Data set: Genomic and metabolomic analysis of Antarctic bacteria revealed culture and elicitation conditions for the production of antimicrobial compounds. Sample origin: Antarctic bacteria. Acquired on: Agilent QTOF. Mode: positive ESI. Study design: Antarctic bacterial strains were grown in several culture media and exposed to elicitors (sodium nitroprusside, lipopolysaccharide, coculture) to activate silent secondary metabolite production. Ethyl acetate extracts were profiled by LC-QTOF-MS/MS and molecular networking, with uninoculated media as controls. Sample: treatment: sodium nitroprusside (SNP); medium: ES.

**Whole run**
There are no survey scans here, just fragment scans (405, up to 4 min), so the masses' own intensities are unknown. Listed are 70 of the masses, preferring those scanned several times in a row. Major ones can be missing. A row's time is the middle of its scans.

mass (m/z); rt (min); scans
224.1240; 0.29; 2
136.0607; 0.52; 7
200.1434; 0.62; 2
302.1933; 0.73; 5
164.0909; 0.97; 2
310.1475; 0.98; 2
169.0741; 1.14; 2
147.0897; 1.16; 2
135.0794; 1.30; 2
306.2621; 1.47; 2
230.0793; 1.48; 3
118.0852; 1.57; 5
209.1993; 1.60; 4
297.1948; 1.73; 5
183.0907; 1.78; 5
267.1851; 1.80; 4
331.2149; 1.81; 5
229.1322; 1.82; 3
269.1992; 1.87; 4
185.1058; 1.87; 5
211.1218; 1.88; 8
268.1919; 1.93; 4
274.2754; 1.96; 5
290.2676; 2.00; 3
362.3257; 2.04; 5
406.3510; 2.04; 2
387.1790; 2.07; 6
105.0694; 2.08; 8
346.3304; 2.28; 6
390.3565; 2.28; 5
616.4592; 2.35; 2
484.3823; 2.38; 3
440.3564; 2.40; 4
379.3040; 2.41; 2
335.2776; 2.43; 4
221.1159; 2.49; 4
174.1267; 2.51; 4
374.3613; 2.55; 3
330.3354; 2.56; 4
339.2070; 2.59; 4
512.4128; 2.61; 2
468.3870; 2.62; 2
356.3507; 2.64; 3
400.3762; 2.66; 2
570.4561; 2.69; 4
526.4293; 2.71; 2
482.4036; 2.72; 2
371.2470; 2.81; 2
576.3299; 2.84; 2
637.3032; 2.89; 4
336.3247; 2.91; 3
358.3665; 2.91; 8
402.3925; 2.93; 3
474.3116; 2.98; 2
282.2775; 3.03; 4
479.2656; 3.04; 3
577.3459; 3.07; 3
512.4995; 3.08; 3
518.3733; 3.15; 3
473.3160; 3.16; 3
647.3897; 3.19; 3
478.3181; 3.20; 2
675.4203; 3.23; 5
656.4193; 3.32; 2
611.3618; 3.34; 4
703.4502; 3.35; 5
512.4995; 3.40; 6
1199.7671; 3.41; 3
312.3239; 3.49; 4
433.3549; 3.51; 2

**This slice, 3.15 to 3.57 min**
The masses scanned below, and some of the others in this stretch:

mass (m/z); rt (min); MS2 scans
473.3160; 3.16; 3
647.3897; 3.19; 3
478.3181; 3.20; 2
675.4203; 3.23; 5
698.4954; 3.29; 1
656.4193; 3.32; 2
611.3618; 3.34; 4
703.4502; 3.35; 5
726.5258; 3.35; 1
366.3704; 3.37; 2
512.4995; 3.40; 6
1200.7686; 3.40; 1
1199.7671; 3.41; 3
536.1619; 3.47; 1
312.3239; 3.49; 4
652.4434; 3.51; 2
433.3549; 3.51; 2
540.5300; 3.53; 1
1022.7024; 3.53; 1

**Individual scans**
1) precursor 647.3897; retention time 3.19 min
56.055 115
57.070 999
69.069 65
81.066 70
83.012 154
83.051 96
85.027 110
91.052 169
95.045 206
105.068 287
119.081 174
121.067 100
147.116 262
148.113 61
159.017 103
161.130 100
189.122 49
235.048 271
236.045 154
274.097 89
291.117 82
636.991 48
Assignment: By mass alone: 69.069 C5H9+, 57.070 C4H9+.

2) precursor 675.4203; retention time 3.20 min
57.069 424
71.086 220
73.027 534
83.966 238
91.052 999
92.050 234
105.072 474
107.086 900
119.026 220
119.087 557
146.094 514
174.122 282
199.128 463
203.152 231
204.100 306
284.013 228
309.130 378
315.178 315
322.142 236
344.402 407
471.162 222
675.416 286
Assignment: By mass alone: 107.086 C8H11+, 92.050 C6H6N+, 73.027 C3H5O2+, 71.086 C5H11+, 57.069 C4H9+.

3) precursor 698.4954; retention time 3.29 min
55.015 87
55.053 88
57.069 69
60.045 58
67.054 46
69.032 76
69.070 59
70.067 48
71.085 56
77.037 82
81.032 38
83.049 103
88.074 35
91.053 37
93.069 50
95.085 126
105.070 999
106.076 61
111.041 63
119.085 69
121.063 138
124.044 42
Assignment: By mass alone: 71.085 C5H11+, 69.070 C5H9+, 60.045 C2H6NO+, 57.069 C4H9+, 55.053 C4H7+.

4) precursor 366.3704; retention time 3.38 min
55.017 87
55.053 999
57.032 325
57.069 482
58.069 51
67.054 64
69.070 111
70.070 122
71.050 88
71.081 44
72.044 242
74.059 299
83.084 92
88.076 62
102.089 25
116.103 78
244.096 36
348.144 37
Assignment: Ranked ion formulas (unconfirmed): C24H48NO+, score 0.84. Top candidate: [M+H]+ of C24H47NO. If C24H48NO+: peaks explained: 88.076 C4H10NO+, 83.084 C6H11+, 74.059 C3H8NO+, 72.044 C3H6NO+, 71.050 C4H7O+, 69.070 C5H9+, 67.054 C5H7+, 57.069 C4H9+, 57.032 C3H5O+, 55.053 C4H7+, 55.017 C3H3O+.

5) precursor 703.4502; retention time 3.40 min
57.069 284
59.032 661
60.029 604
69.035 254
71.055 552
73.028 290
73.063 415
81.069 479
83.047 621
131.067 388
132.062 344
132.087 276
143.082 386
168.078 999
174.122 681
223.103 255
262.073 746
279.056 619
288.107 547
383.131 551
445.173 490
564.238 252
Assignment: By mass alone: 73.028 C3H5O2+, 57.069 C4H9+.

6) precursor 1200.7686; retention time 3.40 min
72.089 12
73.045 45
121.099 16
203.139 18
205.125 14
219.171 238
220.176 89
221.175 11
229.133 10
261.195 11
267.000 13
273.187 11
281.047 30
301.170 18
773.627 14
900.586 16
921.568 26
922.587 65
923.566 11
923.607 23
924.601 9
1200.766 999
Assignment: Likely Antioxidant 1010, CC(C)(C)c1cc(CCC(=O)OCC(COC(=O)CCc2cc(C(C)(C)C)c(O)c(C(C)(C)C)c2)(COC(=O)CCc2cc(C(C)(C)C)c(O)c(C(C)(C)C)c2)COC(=O)CCc2cc(C(C)(C)C)c(O)c(C(C)(C)C)c2)cc(C(C)(C)C)c1O (C73H108O12, [M+Na]+). The selected precursor is its M+1 isotope peak.

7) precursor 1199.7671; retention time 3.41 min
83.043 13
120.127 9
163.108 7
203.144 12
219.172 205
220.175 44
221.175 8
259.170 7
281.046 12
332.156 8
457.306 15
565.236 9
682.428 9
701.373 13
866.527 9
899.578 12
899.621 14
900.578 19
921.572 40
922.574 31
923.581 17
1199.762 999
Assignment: Likely Antioxidant 1010, CC(C)(C)c1cc(CCC(=O)OCC(COC(=O)CCc2cc(C(C)(C)C)c(O)c(C(C)(C)C)c2)(COC(=O)CCc2cc(C(C)(C)C)c(O)c(C(C)(C)C)c2)COC(=O)CCc2cc(C(C)(C)C)c(O)c(C(C)(C)C)c2)cc(C(C)(C)C)c1O (C73H108O12, [M+Na]+).
Candidates for C73H108O12 [M+Na]+, with the chance of each:
  89% Antioxidant 1010, CC(C)(C)c1cc(CCC(=O)OCC(COC(=O)CCc2cc(C(C)(C)C)c(O)c(C(C)(C)C)c2)(COC(=O)CCc2cc(C(C)(C)C)c(O)c(C(C)(C)C)c2)COC(=O)CCc2cc(C(C)(C)C)c(O)c(C(C)(C)C)c2)cc(C(C)(C)C)c1O
  11% something else
Peaks:
  m/z 1199.762 C73H108NaO12+ precursor
  m/z 203.144 C14H19O+

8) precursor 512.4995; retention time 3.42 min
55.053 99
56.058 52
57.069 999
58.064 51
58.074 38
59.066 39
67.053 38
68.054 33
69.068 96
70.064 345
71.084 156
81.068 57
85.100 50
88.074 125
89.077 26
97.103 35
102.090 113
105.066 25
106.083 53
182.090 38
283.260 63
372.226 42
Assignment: Ranked ion formulas (unconfirmed): C32H66NO3+, score 0.70. If C32H66NO3+: assigned ions: 283.260 C18H35O2+, 102.090 C5H12NO+, 88.074 C4H10NO+, 85.100 C6H13+, 81.068 C6H9+, 70.064 C4H8N+, 58.064 C3H8N+, 57.069 C4H9+, 55.053 C4H7+.

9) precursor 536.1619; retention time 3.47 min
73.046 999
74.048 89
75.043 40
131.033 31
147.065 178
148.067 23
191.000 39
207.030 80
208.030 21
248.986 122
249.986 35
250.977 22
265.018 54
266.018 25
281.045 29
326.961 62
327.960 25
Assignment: Reads as siloxane background ion.

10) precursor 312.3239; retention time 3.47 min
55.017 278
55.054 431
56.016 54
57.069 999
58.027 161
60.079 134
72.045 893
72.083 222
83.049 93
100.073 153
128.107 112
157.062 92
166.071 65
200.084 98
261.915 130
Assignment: Ion C20H42NO+, likely [M+H]+ of C20H41NO; structure open. Class: Fatty Acyls.
Peaks:
  m/z 128.107 C7H14NO+
  m/z 83.049 C5H7O+
  m/z 72.045 C3H6NO+
  m/z 60.079 C3H10N+
  m/z 58.027 C2H4NO+
  m/z 57.069 C4H9+
  m/z 55.054 C4H7+
  m/z 55.017 C3H3O+

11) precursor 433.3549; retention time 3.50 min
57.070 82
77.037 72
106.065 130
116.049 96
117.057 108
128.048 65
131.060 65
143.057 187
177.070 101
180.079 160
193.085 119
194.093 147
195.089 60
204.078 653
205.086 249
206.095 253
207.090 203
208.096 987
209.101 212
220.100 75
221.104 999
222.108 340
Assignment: Ion C30H45N2+, likely [M+H]+ of C30H44N2; structure open. Some main peaks are unassigned, so the spectrum may be mixed.

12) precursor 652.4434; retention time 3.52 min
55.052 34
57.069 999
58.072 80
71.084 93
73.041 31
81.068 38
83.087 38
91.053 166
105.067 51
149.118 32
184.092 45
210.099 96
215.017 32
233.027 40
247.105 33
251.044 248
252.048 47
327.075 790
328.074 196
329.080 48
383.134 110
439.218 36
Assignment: By mass alone: 71.084 C5H11+, 57.069 C4H9+.

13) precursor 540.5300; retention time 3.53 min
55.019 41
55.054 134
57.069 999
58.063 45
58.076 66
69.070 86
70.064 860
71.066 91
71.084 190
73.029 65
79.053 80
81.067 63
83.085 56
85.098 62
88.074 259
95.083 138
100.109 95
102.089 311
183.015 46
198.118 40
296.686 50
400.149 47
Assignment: By mass alone: 88.074 C4H10NO+, 83.085 C6H11+, 73.029 C3H5O2+, 71.084 C5H11+, 70.064 C4H8N+, 69.070 C5H9+, 57.069 C4H9+, 55.054 C4H7+.

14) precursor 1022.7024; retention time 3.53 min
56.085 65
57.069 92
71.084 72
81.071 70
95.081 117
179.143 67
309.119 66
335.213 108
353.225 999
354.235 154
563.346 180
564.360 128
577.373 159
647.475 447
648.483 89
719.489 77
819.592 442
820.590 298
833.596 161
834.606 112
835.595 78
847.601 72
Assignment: By mass alone: 81.071 C6H9+, 57.069 C4H9+.

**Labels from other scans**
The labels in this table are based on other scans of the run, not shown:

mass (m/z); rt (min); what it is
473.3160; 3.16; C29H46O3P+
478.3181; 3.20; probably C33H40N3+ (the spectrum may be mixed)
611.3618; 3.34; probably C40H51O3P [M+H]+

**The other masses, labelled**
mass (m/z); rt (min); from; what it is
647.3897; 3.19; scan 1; no label
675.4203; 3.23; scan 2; no label
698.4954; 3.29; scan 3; no label
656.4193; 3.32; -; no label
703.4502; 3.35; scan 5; no label
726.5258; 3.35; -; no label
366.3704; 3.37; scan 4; no label
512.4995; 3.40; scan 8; no label
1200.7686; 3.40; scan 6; perhaps an isotope peak of C73H108NaO12+
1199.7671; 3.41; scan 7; likely Antioxidant 1010, C73H108O12 [M+Na]+, usually a lab contaminant
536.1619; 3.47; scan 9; probably a siloxane background ion
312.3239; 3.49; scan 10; probably C20H41NO [M+H]+
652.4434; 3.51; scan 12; no label
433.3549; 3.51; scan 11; probably C30H44N2 [M+H]+ (the spectrum may be mixed)
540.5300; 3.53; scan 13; no label
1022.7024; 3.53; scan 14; no label